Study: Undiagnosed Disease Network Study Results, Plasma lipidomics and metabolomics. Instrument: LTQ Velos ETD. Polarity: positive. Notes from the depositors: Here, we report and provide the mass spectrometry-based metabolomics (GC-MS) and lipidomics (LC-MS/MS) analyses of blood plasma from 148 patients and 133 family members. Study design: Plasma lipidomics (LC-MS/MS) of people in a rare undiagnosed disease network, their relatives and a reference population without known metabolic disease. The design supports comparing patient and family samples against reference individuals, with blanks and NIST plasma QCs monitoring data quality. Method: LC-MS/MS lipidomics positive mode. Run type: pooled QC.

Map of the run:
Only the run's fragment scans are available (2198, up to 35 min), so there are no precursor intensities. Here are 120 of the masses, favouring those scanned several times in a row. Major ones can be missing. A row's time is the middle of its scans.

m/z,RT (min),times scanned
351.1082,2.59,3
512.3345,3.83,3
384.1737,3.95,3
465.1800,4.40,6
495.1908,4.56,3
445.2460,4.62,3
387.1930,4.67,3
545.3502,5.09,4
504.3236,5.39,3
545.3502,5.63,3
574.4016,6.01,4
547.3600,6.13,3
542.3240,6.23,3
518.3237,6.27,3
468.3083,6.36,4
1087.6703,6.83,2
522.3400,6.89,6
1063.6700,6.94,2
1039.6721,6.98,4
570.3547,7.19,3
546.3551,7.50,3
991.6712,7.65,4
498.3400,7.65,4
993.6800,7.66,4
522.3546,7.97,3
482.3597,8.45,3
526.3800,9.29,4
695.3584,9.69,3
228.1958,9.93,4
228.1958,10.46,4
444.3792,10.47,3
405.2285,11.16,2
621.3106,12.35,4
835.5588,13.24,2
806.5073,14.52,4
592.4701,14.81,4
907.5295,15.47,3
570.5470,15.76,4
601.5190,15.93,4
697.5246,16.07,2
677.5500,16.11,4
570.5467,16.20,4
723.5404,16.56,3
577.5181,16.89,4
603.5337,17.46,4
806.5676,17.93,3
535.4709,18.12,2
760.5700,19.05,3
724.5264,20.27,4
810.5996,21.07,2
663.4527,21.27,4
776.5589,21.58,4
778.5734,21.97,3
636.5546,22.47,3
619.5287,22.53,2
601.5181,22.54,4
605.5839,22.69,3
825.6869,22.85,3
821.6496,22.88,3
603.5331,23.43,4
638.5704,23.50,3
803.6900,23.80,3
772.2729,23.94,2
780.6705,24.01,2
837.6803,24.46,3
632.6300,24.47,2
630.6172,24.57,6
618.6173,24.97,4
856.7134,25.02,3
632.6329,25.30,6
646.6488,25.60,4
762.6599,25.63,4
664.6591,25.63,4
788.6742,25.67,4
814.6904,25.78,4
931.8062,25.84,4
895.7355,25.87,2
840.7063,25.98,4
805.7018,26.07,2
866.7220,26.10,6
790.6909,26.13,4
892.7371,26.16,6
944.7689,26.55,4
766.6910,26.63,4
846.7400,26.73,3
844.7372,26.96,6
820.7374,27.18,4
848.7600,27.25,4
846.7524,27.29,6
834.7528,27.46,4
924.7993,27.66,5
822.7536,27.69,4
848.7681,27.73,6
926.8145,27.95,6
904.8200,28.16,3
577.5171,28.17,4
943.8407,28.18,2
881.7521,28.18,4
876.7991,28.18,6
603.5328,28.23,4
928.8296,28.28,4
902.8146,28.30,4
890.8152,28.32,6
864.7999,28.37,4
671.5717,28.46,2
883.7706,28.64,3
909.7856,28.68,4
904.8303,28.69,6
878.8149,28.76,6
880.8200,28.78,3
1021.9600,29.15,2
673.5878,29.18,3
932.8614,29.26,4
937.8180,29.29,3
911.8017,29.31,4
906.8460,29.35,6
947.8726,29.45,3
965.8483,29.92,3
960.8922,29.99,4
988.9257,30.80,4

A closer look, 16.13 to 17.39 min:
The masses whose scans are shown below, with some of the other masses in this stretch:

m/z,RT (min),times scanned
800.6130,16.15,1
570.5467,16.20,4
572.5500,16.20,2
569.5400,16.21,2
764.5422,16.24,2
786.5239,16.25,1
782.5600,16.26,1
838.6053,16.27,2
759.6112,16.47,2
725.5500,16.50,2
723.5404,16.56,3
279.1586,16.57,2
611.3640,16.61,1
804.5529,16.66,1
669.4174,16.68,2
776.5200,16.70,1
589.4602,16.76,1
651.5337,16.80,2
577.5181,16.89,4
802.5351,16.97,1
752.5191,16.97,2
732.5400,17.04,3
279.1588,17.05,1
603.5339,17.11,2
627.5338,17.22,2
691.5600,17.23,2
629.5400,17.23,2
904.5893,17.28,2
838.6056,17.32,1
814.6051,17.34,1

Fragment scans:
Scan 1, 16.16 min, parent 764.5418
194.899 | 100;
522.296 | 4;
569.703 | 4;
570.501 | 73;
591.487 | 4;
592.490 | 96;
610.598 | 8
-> Ion formula probably C40H79NO10P+. A better scan would help confirm this.

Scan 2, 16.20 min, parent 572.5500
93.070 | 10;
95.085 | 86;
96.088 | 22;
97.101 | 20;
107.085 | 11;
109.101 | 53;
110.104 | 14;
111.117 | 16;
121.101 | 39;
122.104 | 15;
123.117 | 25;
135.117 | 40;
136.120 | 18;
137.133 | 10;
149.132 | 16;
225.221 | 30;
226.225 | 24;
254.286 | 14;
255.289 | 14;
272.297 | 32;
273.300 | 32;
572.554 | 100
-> Fragments with one fitting formula: 149.132 C11H17+, 137.133 C10H17+, 135.117 C10H15+, 123.117 C9H15+, 121.101 C9H13+, 111.117 C8H15+, 109.101 C8H13+, 107.085 C8H11+, 97.101 C7H13+, 95.085 C7H11+, 93.070 C7H9+.

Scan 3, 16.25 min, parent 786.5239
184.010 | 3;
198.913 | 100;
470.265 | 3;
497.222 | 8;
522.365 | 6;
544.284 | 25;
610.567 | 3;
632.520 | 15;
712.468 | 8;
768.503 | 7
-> Ion formula probably C40H78NNaO10P+. This ion alone may not settle the call.

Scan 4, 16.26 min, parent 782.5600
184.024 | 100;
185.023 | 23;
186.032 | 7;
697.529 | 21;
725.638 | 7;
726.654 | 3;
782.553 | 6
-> Ion formula probably C44H79NO8P+. The selected precursor is its M+2 isotope peak. Estimated probability 0.63.

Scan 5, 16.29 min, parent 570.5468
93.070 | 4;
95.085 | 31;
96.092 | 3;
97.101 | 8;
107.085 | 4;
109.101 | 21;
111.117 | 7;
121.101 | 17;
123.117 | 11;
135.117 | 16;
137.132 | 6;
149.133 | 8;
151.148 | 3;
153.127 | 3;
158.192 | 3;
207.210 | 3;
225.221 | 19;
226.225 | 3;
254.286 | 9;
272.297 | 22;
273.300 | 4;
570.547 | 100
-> Fragments with one fitting formula: 153.127 C10H17O+, 151.148 C11H19+, 149.133 C11H17+, 137.132 C10H17+, 135.117 C10H15+, 123.117 C9H15+, 121.101 C9H13+, 111.117 C8H15+, 109.101 C8H13+, 107.085 C8H11+, 97.101 C7H13+, 95.085 C7H11+, 93.070 C7H9+.

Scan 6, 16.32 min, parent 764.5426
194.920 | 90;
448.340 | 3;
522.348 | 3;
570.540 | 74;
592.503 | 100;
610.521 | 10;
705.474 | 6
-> Ion formula probably C40H79NO10P+. A better scan would help confirm this.

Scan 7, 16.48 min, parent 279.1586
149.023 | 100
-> Likely formula C16H22O4 ([M+H]+, ion C16H23O4+). Estimated probability 0.85.
Ranked candidates for C16H22O4 [M+H]+:
Diisobutyl phthalate, CC(C)COC(=O)c1ccccc1C(=O)OCC(C)C, p=0.29
Dibutyl phthalate, CCCCOC(=O)c1ccccc1C(=O)OCCCC, p=0.07
Octyl hydrogen phthalate, CCCCCCCCOC(=O)c1ccccc1C(=O)O, p=0.05
other, p=0.59
Peaks:
149.023 C8H5O3+

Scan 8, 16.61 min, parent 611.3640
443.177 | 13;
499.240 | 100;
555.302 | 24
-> Ion formula probably C40H52O3P+. Estimated probability 0.66. Likely class: Benzene and substituted derivatives.
Ranked candidates for C40H51O3P [M+H]+:
CC(C)(C)c1ccc(OP(Oc2ccc(-c3ccccc3)cc2)Oc2ccc(C(C)(C)C)cc2C(C)(C)C)c(C(C)(C)C)c1 (in silico), p=0.10
other, p=0.90
Peaks:
555.302 C36H44O3P+ (loss of C4H8)
499.240 C32H36O3P+
443.177 C28H28O3P+

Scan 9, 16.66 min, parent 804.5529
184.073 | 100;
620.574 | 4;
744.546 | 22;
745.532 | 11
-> phosphatidylcholine; PC 38:7; C46H78NO8P; [M+H]+. Only the total of carbons and double bonds is known.
Peaks:
744.546 C45H77O6P+•
184.073 C5H15NO4P+

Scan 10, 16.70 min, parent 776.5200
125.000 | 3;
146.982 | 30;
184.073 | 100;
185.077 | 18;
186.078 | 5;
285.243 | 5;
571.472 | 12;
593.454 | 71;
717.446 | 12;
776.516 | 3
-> Composition C42H76NNaO8P+; not identified further. Estimated probability 0.93.
Peaks:
776.516 C42H76NNaO8P+ precursor
717.446 C39H67NaO8P+ (loss of C3H9N)
285.243 C17H33O3+
146.982 C2H5NaO4P+

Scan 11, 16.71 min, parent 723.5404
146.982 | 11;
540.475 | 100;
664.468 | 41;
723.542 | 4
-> A weak lead: SM 34:2;O2, C39H77N2O6P, [M+Na]+. Estimated probability 0.55.
Peaks:
723.542 C39H77N2NaO6P+ precursor
664.468 C36H68NNaO6P+ (loss of C3H9N)
146.982 C2H5NaO4P+

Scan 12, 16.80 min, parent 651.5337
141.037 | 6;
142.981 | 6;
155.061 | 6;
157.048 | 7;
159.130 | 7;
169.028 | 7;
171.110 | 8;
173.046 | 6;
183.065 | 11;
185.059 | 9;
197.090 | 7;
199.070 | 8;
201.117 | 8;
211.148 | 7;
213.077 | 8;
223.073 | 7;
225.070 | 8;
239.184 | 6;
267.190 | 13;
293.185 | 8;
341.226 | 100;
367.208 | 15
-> Likely formula C43H72O5 ([M+H-H2O]+, ion C43H71O4+). A better scan would help confirm this. Estimated probability 0.88.
Peaks:
341.226 C26H29+
211.148 C16H19+
185.059 C12H9O2+
183.065 C9H11O4+

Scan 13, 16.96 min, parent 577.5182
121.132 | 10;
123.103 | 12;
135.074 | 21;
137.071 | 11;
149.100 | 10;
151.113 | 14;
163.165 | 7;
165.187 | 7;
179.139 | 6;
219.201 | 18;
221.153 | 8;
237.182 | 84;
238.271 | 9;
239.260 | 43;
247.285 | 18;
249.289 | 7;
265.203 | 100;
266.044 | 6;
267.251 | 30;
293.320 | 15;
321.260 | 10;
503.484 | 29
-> Composition C37H69O4+; not identified further. A better scan would help confirm this.

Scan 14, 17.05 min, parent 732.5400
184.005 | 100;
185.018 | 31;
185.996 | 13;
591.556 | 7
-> Ion formula probably C40H77NO8P+. The selected precursor is its M+2 isotope peak.

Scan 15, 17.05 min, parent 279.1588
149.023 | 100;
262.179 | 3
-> Likely formula C16H22O4 ([M+H]+, ion C16H23O4+). Estimated probability 0.78.
Ranked candidates for C16H22O4 [M+H]+:
Dibutyl phthalate, CCCCOC(=O)c1ccccc1C(=O)OCCCC, p=0.27
Diisobutyl phthalate, CC(C)COC(=O)c1ccccc1C(=O)OCC(C)C, p=0.08
Octyl hydrogen phthalate, CCCCCCCCOC(=O)c1ccccc1C(=O)O, p=0.07
other, p=0.58
Peaks:
149.023 C8H5O3+

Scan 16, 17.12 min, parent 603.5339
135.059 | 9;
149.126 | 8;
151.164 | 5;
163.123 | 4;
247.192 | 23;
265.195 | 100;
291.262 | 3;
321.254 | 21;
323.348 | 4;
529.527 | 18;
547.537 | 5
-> Ion formula probably C39H71O4+. A better scan would help confirm this. Estimated probability 0.70.
Peaks:
265.195 C20H25+

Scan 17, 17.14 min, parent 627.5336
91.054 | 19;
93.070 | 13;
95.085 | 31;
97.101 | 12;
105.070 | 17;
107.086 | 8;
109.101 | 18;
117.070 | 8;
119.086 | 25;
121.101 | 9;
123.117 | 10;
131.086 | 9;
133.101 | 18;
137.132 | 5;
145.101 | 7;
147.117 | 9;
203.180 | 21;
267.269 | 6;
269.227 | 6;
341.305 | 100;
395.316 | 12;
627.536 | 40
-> Ion formula probably C41H71O4+.
Peaks:
627.536 C41H71O4+ precursor
395.316 C24H43O4+
341.305 C21H41O3+
269.227 C20H29+
267.269 C18H35O+
203.180 C15H23+
147.117 C11H15+
145.101 C11H13+
137.132 C10H17+
133.101 C10H13+
131.086 C10H11+
123.117 C9H15+
121.101 C9H13+
119.086 C9H11+
117.070 C9H9+
109.101 C8H13+
107.086 C8H11+
105.070 C8H9+
97.101 C7H13+
95.085 C7H11+
93.070 C7H9+
91.054 C7H7+

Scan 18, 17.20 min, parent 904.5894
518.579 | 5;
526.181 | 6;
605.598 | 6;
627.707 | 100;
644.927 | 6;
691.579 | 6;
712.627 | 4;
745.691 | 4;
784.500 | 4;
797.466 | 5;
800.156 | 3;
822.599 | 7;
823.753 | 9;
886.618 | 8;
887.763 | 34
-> Ion formula probably C47H87NO13P+. Much of the strong signal is not assigned to this ion.

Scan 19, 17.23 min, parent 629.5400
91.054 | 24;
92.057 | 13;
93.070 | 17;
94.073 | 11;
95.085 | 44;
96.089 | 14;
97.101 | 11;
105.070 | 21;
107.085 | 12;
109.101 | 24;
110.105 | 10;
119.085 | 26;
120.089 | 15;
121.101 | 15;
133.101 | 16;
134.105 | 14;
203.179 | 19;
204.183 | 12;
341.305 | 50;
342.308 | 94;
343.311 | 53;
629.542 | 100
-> Ion formula probably C41H71O4+. The selected precursor is its M+2 isotope peak. Estimated probability 0.81.

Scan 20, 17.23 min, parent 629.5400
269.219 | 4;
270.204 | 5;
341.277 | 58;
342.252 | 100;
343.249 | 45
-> Ion formula probably C41H71O4+. The selected precursor is its M+2 isotope peak.

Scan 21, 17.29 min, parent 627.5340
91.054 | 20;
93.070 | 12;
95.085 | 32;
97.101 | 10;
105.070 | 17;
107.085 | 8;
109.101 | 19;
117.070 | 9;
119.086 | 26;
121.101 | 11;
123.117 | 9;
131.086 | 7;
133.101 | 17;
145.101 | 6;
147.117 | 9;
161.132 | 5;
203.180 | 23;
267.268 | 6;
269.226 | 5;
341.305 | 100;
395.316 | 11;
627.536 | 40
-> Ion formula probably C41H71O4+.
Peaks:
627.536 C41H71O4+ precursor
395.316 C24H43O4+
341.305 C21H41O3+
269.226 C20H29+
267.268 C18H35O+
203.180 C15H23+
161.132 C12H17+
147.117 C11H15+
145.101 C11H13+
133.101 C10H13+
131.086 C10H11+
123.117 C9H15+
121.101 C9H13+
119.086 C9H11+
117.070 C9H9+
109.101 C8H13+
107.085 C8H11+
105.070 C8H9+
97.101 C7H13+
95.085 C7H11+
93.070 C7H9+
91.054 C7H7+

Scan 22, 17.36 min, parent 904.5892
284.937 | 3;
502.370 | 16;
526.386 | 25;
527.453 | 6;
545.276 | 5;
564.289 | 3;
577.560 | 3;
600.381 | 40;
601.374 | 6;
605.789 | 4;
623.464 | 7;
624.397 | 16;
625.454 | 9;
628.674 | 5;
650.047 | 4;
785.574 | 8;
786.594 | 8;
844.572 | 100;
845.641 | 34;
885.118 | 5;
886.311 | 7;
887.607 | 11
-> Ion formula probably C47H87NO13P+. Estimated probability 0.69.
Peaks:
844.572 C45H83NO11P+ (loss of C2H4O2)
623.464 C33H68O8P+
600.381 C32H57O8P+•
526.386 C26H57NO7P+

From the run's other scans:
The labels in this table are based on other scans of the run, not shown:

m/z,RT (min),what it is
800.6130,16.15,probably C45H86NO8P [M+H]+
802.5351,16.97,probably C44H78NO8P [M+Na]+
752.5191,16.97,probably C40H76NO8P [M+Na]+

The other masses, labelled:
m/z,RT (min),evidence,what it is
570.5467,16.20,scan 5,unlabelled
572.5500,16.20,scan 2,unlabelled
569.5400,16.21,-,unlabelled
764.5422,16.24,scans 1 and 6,tentatively C40H79NO10P+
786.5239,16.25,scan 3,tentatively C40H78NNaO10P+
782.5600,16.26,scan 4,perhaps an isotope peak of C44H79NO8P+
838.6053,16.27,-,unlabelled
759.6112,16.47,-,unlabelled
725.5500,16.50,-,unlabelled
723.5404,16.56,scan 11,"tentatively SM 34:2;O2, C39H77N2O6P [M+Na]+"
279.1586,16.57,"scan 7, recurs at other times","probably C16H22O4 [M+H]+ (perhaps background, or a peak's tail)"
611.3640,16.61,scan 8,tentatively C40H52O3P+
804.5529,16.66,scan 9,"PC 38:7, C46H78NO8P [M+H]+"
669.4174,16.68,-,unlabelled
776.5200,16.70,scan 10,C42H76NNaO8P+
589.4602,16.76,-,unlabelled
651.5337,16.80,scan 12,probably C43H72O5 [M+H-H2O]+
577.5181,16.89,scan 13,probably C37H69O4+
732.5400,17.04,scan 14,perhaps an isotope peak of C40H77NO8P+
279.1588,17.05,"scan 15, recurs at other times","probably C16H22O4 [M+H]+ (perhaps background, or a peak's tail)"
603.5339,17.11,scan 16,tentatively C39H71O4+
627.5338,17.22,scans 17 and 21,tentatively C41H71O4+
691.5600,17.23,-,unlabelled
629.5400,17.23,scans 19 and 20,perhaps an isotope peak of C41H71O4+
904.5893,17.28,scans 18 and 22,tentatively C47H87NO13P+ (the spectrum may be mixed)
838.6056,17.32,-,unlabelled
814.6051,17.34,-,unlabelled